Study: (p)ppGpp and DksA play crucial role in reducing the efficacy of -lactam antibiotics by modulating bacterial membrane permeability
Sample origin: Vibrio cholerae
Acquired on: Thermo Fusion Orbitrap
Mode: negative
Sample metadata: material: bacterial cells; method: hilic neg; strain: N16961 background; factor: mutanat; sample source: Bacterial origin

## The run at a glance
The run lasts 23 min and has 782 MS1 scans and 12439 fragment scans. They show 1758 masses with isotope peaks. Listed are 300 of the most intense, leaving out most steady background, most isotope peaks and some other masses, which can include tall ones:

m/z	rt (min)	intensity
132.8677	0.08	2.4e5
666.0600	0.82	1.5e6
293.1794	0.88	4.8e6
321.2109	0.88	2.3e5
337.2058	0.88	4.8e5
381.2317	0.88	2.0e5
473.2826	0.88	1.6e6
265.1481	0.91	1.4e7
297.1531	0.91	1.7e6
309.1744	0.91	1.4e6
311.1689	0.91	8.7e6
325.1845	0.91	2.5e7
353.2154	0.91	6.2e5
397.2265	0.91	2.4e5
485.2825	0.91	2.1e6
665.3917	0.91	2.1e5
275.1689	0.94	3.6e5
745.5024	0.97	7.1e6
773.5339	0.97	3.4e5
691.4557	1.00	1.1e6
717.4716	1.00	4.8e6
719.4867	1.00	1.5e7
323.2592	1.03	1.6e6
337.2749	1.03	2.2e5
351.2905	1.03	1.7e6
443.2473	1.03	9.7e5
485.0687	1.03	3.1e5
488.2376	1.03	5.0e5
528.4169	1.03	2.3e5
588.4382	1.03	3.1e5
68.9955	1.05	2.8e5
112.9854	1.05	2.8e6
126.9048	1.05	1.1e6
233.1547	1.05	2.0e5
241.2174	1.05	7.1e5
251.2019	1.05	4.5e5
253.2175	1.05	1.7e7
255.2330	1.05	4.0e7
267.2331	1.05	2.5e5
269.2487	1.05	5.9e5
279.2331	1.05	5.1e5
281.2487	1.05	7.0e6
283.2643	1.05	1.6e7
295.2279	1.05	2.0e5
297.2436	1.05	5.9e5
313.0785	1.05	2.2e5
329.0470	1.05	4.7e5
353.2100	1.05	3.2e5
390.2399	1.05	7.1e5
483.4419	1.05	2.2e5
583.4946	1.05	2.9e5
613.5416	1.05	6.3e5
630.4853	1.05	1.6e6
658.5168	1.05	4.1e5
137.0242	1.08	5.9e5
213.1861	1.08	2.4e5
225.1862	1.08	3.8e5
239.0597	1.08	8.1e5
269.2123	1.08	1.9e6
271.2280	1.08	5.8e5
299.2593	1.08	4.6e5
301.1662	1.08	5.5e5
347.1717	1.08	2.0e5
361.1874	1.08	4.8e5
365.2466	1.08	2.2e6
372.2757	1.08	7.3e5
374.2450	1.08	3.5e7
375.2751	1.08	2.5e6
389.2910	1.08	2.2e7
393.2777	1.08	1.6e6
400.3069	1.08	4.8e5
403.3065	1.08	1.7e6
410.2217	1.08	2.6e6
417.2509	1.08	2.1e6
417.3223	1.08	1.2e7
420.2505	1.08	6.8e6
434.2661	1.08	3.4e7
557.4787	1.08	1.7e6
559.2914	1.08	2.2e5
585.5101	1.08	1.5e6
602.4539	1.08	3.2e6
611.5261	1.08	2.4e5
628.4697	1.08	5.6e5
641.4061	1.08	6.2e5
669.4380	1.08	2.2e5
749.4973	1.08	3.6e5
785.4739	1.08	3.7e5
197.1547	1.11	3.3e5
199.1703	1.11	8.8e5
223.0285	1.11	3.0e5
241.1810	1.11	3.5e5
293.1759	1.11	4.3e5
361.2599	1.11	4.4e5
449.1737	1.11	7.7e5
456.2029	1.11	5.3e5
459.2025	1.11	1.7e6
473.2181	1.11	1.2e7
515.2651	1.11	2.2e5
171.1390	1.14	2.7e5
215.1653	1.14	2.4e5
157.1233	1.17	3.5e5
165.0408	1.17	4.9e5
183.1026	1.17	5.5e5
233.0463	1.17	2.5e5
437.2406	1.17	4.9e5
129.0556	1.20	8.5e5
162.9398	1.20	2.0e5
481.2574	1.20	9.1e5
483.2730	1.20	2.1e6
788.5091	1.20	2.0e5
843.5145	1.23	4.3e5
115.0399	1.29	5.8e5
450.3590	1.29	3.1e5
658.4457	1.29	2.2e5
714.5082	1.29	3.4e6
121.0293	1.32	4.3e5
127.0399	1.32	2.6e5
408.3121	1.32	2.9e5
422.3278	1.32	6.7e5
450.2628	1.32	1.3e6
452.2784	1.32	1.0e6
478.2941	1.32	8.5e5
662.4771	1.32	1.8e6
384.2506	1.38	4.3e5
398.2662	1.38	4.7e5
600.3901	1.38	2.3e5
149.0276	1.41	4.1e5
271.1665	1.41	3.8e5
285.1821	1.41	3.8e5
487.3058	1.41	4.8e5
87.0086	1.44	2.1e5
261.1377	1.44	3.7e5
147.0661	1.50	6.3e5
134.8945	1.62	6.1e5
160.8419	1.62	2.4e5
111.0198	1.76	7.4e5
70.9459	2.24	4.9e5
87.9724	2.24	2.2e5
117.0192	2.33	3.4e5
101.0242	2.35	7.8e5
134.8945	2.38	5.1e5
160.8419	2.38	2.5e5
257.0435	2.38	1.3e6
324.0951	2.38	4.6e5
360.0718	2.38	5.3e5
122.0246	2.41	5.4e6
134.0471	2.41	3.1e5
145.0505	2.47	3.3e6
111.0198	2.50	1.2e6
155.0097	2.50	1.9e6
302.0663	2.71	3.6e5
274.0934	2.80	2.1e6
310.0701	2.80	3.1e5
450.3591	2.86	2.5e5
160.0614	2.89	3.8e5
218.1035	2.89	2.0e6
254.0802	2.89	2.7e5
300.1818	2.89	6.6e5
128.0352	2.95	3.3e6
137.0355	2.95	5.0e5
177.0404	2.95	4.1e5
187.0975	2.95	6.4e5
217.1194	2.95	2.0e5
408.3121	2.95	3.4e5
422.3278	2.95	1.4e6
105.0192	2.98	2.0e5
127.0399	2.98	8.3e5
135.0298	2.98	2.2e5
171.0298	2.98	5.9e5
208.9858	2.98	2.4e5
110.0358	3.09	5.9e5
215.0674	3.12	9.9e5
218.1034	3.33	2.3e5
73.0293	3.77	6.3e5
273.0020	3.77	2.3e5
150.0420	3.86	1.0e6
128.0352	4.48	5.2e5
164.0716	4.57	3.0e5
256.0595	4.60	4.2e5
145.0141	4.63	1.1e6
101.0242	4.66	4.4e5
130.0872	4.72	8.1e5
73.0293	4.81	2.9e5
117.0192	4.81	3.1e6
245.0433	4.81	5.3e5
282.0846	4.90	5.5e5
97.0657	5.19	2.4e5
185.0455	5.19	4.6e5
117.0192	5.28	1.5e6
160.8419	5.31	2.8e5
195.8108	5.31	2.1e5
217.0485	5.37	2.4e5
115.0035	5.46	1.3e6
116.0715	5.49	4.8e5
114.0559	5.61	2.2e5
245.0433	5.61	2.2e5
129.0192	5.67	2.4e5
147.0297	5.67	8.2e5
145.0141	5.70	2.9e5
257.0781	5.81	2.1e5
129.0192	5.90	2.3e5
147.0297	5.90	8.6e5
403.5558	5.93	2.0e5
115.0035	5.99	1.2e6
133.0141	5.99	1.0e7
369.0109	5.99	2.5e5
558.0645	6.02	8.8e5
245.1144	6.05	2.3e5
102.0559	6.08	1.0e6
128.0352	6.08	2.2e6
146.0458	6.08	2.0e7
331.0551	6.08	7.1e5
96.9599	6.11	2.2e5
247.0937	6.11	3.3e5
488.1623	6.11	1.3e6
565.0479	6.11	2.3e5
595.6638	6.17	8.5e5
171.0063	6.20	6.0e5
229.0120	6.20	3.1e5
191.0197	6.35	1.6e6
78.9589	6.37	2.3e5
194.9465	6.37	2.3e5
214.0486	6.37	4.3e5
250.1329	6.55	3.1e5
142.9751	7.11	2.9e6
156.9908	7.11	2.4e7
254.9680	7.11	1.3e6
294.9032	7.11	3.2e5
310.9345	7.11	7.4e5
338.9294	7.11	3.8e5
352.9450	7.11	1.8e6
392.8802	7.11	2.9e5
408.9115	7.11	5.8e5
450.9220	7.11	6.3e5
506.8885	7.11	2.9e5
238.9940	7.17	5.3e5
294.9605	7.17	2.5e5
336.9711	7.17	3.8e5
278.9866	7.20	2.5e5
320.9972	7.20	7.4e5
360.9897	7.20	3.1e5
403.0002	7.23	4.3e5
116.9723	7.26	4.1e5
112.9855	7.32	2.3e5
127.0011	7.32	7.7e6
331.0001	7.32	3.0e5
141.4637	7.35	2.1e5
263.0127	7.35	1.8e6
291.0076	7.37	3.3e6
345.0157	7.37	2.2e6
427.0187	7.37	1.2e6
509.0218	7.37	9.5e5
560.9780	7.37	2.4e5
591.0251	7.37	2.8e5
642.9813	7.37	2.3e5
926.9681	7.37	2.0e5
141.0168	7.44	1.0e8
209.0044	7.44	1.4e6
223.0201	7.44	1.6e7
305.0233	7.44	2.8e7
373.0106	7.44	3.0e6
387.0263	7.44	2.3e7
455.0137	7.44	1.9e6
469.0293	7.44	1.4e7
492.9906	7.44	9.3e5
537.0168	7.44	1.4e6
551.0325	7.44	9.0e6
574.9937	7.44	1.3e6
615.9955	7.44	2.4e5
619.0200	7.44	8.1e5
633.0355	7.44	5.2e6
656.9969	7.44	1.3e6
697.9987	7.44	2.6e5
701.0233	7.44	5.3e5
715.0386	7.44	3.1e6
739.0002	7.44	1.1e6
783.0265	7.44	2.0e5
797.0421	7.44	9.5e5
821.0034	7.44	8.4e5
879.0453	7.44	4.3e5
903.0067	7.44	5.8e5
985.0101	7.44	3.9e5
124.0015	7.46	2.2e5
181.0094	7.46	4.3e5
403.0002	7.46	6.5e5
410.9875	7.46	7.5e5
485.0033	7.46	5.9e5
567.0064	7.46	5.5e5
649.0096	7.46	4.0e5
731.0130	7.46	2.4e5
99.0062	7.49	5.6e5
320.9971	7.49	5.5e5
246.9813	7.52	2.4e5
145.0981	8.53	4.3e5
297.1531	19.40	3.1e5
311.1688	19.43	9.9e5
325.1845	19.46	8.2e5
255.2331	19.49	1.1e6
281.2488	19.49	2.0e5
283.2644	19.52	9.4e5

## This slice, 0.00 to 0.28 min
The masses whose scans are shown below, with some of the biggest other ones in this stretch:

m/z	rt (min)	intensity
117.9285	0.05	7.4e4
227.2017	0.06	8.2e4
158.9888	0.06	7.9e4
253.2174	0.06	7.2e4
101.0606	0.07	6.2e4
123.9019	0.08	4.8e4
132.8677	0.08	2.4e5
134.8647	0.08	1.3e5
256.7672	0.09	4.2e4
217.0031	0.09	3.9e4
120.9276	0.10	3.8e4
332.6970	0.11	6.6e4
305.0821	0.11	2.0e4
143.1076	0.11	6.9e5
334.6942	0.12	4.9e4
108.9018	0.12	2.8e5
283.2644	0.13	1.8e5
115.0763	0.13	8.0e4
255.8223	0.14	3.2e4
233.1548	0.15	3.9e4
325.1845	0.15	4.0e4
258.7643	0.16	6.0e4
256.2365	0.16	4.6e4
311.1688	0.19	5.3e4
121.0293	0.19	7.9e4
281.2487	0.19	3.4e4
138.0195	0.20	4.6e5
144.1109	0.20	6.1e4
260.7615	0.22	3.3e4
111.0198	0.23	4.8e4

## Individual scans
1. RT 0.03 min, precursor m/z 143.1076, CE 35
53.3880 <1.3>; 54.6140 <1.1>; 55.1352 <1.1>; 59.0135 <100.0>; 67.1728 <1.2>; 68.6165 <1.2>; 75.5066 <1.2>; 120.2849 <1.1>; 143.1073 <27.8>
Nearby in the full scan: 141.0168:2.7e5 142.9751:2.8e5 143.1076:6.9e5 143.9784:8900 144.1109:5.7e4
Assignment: Likely formula C8H16O2 ([M-H]-, ion C8H15O2-). This scan alone may not settle the call.
Chance of each structure for C8H16O2 [M-H]-:
Hexyl acetate, CCCCCCOC(C)=O 22%
other 78%
Fragment ions:
59.0135 C2H3O2- loss of C6H12
143.1073 precursor

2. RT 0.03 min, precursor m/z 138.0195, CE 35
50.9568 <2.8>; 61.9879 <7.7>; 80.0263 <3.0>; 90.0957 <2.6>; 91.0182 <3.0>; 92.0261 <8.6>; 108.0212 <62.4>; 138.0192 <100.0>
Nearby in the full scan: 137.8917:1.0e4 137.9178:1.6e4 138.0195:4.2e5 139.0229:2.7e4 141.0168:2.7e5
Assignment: Composition C6H4NO3-; not identified further.

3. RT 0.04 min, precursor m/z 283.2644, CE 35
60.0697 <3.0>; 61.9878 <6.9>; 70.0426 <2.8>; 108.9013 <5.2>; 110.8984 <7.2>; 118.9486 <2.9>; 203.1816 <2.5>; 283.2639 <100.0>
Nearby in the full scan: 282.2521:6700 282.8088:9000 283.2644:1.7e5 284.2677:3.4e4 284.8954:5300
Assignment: Best ion formula, uncertain: C18H35O2-.

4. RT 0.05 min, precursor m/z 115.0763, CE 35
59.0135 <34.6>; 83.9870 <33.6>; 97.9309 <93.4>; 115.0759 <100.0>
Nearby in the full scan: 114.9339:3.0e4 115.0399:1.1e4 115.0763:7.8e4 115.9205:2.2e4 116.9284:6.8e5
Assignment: Composition C6H11O2-; not identified further. This scan alone may not settle the call.

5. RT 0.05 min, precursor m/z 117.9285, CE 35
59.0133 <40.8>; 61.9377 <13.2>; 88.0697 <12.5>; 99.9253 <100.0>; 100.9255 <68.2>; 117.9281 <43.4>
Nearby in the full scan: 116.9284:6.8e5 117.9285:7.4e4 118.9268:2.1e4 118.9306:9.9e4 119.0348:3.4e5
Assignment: Reads as inorganic or metal-containing ion.

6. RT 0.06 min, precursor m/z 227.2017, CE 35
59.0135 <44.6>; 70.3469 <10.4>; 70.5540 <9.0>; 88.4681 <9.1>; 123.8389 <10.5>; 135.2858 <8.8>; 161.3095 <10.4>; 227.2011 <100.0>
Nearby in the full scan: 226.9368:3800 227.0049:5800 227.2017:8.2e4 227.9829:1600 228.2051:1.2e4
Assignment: Composition C14H27O2-; not identified further. This scan alone may not settle the call.

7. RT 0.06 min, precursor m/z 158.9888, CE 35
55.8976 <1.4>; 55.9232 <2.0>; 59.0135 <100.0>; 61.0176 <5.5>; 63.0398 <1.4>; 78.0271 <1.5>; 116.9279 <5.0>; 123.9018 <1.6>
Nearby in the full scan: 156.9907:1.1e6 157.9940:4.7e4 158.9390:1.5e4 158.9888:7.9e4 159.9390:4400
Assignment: Candidate ion formulas, none certain: C3H8ClO3S-, score 0.10. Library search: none.

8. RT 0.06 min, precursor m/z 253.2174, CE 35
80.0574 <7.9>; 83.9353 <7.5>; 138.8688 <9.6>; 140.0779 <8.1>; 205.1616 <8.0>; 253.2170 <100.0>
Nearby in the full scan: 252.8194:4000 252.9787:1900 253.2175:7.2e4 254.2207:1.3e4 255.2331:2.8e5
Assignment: Best ion formula, uncertain: C16H29O2-.

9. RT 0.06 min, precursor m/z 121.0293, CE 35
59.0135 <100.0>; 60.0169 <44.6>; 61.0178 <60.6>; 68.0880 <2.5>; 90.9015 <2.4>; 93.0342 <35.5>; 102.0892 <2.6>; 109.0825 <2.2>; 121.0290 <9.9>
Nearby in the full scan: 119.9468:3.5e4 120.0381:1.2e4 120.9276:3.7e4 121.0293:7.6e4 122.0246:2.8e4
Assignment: Likely formula C7H6O2 ([M-H]-, ion C7H5O2-).

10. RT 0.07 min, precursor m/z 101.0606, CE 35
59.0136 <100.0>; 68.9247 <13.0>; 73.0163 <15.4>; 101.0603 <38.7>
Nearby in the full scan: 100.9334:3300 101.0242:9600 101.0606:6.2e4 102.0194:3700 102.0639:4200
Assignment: Best ion formula, uncertain: C5H9O2-.
Chance of each structure for C5H10O2 [M-H]-:
Propyl acetate, CCCOC(C)=O 10%
Isopropyl acetate, CC(=O)OC(C)C 7%
isovalerate, CC(C)CC(=O)O 4%
pent-4-ene-2,2-diol, C=CCC(C)(O)O 3%
other 76%
Fragment ions:
59.0136 C2H3O2- loss of C3H6
101.0603 precursor

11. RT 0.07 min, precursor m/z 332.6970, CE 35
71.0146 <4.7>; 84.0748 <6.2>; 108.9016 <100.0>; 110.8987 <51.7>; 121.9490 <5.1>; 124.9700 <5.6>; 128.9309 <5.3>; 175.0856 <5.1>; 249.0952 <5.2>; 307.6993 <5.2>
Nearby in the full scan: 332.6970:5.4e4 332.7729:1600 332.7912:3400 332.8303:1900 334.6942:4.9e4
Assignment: Reads as inorganic or metal-containing ion.

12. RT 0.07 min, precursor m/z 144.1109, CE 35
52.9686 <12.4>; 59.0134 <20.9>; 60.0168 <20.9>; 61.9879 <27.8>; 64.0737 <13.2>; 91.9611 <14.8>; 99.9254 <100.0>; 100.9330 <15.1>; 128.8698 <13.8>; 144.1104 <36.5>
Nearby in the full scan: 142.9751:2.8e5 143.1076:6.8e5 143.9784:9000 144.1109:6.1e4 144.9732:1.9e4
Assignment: Best ion formula, uncertain: C8H15O2-. What was isolated is the M+1 isotope of that ion.

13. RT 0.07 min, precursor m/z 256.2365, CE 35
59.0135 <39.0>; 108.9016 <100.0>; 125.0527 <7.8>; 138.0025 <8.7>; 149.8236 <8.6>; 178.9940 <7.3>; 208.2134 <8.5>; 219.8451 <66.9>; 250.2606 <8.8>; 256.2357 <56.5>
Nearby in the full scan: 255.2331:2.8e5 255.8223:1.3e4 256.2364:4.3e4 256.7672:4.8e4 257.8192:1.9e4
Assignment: Composition C16H31O2-; not identified further. What was isolated is the M+1 isotope of that ion. The spectrum may be mixed.

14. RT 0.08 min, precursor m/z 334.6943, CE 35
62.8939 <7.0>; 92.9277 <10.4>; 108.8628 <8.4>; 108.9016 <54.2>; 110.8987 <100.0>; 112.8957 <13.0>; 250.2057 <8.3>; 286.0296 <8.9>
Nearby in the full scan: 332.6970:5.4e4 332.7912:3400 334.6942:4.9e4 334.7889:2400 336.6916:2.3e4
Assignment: Reads as inorganic or metal-containing ion.

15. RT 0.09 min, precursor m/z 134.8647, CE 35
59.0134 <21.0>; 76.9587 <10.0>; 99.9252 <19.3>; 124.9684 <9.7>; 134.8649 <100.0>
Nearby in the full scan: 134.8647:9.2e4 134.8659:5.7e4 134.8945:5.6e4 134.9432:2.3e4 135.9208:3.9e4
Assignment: Reads as inorganic or metal-containing ion. The spectrum may be mixed.

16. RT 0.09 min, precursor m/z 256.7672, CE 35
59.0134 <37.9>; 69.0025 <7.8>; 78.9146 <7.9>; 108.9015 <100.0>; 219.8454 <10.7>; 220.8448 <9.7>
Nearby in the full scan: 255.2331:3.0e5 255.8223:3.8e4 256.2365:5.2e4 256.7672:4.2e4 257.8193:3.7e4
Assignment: Reads as inorganic or metal-containing ion. The spectrum may be mixed.

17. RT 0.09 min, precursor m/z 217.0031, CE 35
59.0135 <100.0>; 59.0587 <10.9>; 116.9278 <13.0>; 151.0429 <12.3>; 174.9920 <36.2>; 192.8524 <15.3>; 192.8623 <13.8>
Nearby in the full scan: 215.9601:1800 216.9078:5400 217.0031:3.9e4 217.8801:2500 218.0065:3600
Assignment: Neutral losses: C2H2O to 174.9920. Formula: undetermined. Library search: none.

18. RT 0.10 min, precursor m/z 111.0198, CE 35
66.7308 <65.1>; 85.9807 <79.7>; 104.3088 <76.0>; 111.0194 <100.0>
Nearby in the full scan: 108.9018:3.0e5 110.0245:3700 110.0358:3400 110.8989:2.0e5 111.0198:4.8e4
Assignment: Best ion formula, uncertain: C4H3N2O2-. This scan alone may not settle the call. Much of the strong signal is not assigned to this ion. The spectrum may be mixed.

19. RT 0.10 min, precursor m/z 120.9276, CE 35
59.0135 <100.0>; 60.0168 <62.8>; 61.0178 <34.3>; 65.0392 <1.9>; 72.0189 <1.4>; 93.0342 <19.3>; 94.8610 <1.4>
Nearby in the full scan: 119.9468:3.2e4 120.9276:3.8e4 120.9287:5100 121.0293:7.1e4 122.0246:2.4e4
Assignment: Formula: undetermined. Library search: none. The spectrum may be mixed.

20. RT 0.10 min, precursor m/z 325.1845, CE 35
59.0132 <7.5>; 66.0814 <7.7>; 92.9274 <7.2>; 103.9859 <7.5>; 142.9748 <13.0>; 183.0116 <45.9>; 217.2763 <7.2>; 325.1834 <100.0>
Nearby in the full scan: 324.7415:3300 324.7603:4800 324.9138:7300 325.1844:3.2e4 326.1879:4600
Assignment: Best ion formula, uncertain: C18H29O3S-.
Chance of each structure for C18H30O3S [M-H]-:
Dodecylbenzenesulfonic acid, CCCCCCCCCCCCc1ccc(S(=O)(=O)O)cc1 28%
2-dodecylbenzenesulfonic acid, CCCCCCCCCCCCc1ccccc1S(=O)(=O)O 5%
4-dodecan-3-ylbenzenesulfonic acid, CCCCCCCCCC(CC)c1ccc(S(=O)(=O)O)cc1 4%
other 63%
Fragment ions:
59.0132 C2H3O2-
183.0116 C8H7O3S-
325.1834 precursor

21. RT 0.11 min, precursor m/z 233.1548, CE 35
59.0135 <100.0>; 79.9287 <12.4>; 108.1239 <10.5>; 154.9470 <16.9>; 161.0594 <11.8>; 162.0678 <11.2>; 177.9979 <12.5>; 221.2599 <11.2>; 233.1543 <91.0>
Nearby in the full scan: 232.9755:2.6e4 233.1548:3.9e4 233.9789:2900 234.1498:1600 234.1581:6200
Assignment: Composition C15H21O2-; not identified further. This scan alone may not settle the call.
Fragment ions:
59.0135 C2H3O2-
161.0594 C10H9O2- loss of C5H12
162.0678 C10H10O2-•
233.1543 precursor

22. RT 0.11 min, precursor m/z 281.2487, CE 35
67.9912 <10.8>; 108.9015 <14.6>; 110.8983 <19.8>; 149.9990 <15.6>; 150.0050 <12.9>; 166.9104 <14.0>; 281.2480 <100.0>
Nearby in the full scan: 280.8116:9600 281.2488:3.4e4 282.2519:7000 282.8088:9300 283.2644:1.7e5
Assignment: Best ion formula, uncertain: C18H33O2-. This scan alone may not settle the call.

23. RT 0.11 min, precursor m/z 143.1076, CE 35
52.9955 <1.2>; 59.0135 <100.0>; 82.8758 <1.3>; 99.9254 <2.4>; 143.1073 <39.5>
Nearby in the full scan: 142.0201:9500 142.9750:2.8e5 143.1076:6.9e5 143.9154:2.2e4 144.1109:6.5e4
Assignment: Likely formula C8H16O2 ([M-H]-, ion C8H15O2-).
Chance of each structure for C8H16O2 [M-H]-:
Hexyl acetate, CCCCCCOC(C)=O 25%
other 75%
Fragment ions:
59.0135 C2H3O2- loss of C6H12
143.1073 precursor

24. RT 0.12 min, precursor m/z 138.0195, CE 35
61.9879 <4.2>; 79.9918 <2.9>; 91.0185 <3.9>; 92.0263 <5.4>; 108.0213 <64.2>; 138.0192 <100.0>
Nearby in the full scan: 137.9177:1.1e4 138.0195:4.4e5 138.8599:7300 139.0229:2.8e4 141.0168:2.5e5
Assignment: Likely formula C6H5NO3 ([M-H]-, ion C6H4NO3-).

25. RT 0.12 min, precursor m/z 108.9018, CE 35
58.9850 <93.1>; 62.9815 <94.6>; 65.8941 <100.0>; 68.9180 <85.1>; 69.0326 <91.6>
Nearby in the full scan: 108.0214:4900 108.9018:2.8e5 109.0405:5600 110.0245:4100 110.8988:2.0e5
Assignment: Reads as inorganic or metal-containing ion.

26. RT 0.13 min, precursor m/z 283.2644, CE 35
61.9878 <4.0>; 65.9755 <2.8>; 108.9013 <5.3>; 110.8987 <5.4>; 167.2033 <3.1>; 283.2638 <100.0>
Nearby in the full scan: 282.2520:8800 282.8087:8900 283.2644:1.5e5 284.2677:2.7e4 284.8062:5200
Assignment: Best ion formula, uncertain: C18H35O2-.

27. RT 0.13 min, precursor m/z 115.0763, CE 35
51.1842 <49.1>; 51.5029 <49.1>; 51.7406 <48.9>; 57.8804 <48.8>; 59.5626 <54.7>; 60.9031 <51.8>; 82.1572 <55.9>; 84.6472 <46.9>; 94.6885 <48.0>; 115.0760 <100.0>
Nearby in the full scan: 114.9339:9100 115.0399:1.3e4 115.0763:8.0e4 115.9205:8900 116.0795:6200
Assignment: Composition C6H11O2-; not identified further. This scan alone may not settle the call. Much of the strong signal is not assigned to this ion.

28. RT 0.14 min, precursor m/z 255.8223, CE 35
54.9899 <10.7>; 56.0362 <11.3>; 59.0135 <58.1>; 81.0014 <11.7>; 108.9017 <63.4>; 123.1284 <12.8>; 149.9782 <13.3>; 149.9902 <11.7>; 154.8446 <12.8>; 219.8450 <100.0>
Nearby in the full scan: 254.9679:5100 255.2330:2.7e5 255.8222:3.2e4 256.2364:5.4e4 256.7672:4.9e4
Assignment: Neutral losses: HCl to 219.8450. Formula: undetermined. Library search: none. The spectrum may be mixed.

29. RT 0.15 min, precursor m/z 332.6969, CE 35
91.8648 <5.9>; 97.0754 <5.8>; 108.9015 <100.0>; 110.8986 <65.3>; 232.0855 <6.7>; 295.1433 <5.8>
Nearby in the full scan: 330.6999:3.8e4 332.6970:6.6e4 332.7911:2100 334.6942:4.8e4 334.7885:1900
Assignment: Reads as inorganic or metal-containing ion. This scan alone may not settle the call.

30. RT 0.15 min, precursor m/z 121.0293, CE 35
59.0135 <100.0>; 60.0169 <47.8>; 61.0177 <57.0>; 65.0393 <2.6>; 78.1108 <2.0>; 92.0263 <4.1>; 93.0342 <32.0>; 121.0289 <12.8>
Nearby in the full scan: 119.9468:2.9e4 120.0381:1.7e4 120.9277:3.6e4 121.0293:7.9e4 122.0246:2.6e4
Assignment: Likely formula C7H6O2 ([M-H]-, ion C7H5O2-).

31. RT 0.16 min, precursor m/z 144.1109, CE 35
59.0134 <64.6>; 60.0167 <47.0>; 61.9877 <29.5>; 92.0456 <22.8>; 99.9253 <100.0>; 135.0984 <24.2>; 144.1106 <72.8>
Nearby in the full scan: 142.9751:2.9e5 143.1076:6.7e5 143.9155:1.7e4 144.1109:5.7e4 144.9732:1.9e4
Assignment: Best ion formula, uncertain: C8H15O2-. What was isolated is the M+1 isotope of that ion.

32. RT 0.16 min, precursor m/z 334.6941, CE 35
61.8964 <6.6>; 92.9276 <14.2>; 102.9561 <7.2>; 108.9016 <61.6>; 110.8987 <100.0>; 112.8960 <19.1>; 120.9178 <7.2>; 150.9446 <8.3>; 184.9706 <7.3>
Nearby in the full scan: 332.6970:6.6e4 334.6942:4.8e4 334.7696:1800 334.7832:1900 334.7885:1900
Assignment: Reads as inorganic or metal-containing ion.

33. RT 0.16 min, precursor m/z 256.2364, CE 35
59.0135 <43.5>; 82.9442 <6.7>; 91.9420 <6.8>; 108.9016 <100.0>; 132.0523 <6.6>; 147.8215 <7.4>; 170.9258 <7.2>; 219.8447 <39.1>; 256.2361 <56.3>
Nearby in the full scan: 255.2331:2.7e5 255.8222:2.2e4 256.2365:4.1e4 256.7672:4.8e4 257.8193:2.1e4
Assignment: Composition C16H31O2-; not identified further. What was isolated is the M+1 isotope of that ion. The spectrum may be mixed.

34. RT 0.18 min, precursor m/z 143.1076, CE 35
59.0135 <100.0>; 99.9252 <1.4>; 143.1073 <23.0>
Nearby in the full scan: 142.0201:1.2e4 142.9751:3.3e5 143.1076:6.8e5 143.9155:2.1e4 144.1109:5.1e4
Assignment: Likely formula C8H16O2 ([M-H]-, ion C8H15O2-).
Chance of each structure for C8H16O2 [M-H]-:
Hexyl acetate, CCCCCCOC(C)=O 9%
octanoate, CCCCCCCC(=O)O 9%
other 82%
Fragment ions:
59.0135 C2H3O2- loss of C6H12
143.1073 precursor

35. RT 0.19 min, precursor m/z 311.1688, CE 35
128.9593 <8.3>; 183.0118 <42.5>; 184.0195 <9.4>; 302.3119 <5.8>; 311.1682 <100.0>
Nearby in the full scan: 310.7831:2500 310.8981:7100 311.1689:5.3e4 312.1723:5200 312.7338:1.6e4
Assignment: Best ion formula, uncertain: C17H27O3S-.
Chance of each structure for C17H28O3S [M-H]-:
4-undecan-3-ylbenzenesulfonic acid, CCCCCCCCC(CC)c1ccc(S(=O)(=O)O)cc1 18%
4-undecylbenzenesulfonic acid, CCCCCCCCCCCc1ccc(S(=O)(=O)O)cc1 8%
C11-LAS, CCCCCCC(CCCC)c1ccc(S(=O)(=O)O)cc1 6%
4-undecan-2-ylbenzenesulfonic acid, CCCCCCCCCC(C)c1ccc(S(=O)(=O)O)cc1 3%
other 65%
Fragment ions:
183.0118 C8H7O3S-
184.0195 C8H8O3S-•
311.1682 precursor

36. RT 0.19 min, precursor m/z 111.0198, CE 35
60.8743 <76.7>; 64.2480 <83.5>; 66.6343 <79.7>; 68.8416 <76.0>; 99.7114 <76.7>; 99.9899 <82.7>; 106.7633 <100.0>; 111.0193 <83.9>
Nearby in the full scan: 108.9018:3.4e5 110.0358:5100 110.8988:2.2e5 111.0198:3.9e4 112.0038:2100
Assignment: Best ion formula, uncertain: C4H3N2O2-. This scan alone may not settle the call. Much of the strong signal is not assigned to this ion. The spectrum may be mixed.

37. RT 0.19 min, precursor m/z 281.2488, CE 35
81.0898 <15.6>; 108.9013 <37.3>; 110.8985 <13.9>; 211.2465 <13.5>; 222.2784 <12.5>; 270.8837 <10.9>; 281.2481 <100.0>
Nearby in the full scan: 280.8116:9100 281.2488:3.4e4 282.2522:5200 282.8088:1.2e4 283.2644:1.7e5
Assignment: Best ion formula, uncertain: C18H33O2-. Much of the strong signal is not assigned to this ion.

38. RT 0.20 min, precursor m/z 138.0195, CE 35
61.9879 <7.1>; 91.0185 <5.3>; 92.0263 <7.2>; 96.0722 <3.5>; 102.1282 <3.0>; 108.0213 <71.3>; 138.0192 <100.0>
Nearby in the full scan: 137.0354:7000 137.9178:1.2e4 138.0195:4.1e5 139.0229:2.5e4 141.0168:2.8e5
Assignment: Likely formula C6H5NO3 ([M-H]-, ion C6H4NO3-).

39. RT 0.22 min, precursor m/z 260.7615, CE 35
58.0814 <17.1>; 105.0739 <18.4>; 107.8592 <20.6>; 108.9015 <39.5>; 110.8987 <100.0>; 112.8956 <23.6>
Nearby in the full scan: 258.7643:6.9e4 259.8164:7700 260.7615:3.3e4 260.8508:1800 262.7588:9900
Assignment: Reads as inorganic or metal-containing ion. This scan alone may not settle the call.

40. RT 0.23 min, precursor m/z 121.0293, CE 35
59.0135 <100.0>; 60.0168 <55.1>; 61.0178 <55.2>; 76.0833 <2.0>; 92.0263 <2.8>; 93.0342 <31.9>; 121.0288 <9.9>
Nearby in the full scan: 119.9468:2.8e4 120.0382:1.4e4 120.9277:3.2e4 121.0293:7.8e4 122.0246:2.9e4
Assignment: Likely formula C7H6O2 ([M-H]-, ion C7H5O2-).

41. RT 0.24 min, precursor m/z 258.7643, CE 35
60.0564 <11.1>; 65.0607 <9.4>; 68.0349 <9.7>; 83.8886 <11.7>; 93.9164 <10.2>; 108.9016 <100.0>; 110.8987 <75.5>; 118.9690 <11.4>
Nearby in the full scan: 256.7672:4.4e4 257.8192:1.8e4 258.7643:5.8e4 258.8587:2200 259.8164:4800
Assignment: Reads as inorganic or metal-containing ion.

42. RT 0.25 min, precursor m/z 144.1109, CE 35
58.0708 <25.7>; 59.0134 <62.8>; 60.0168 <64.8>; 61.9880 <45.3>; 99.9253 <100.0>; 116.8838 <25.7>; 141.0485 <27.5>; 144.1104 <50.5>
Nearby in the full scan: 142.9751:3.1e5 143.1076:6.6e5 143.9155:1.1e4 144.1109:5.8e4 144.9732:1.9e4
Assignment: Composition C8H15O2-; not identified further. What was isolated is the M+1 isotope of that ion.

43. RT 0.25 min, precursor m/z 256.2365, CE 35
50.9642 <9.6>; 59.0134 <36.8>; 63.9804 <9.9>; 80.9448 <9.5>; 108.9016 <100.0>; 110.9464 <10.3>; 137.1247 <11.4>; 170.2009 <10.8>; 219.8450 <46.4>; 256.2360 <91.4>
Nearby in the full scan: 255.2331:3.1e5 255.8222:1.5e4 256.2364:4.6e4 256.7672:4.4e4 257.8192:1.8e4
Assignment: Composition C16H31O2-; not identified further. What was isolated is the M+1 isotope of that ion. The spectrum may be mixed.

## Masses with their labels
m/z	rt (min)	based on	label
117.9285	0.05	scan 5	probably an inorganic or metal-containing ion
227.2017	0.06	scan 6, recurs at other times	probably C14H27O2- (perhaps background, or a peak's tail)
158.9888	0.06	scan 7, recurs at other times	no label (perhaps background, or a peak's tail)
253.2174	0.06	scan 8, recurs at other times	tentatively C16H29O2- (perhaps background, or a peak's tail)
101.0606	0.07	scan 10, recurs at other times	tentatively C5H9O2- (perhaps background, or a peak's tail)
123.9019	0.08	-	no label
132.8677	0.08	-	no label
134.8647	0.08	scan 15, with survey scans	probably an isotope peak of 132.8677
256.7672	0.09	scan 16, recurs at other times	probably an inorganic or metal-containing ion (perhaps background, or a peak's tail)
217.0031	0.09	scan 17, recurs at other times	no label (perhaps background, or a peak's tail)
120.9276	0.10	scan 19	no label
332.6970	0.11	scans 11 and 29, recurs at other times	probably an inorganic or metal-containing ion (perhaps background, or a peak's tail)
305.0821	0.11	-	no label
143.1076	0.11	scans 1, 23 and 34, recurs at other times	probably C8H16O2 [M-H]- (perhaps background, or a peak's tail)
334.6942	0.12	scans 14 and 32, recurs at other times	probably an inorganic or metal-containing ion (perhaps background, or a peak's tail)
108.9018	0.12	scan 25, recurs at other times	probably an inorganic or metal-containing ion (perhaps background, or a peak's tail)
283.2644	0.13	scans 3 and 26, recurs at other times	tentatively C18H35O2- (perhaps background, or a peak's tail)
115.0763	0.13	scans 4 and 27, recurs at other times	probably C6H11O2- (perhaps background, or a peak's tail)
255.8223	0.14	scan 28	no label
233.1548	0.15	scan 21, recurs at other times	probably C15H21O2- (perhaps background, or a peak's tail)
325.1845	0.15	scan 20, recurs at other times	tentatively C18H29O3S- (perhaps background, or a peak's tail)
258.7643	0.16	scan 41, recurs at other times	probably an inorganic or metal-containing ion (perhaps background, or a peak's tail)
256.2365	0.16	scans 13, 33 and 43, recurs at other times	perhaps an isotope peak of C16H31O2- (perhaps background, or a peak's tail)
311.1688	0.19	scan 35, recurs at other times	tentatively C17H27O3S- (perhaps background, or a peak's tail)
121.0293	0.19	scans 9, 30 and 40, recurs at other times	probably C7H6O2 [M-H]- (perhaps background, or a peak's tail)
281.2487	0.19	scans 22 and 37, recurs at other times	tentatively C18H33O2- (perhaps background, or a peak's tail)
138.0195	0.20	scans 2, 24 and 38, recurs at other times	probably C6H5NO3 [M-H]- (perhaps background, or a peak's tail)
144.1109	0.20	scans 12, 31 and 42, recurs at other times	perhaps an isotope peak of C8H15O2- (perhaps background, or a peak's tail)
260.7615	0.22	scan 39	probably an inorganic or metal-containing ion
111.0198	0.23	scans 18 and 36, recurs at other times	tentatively C4H3N2O2- (the spectrum may be mixed) (perhaps background, or a peak's tail)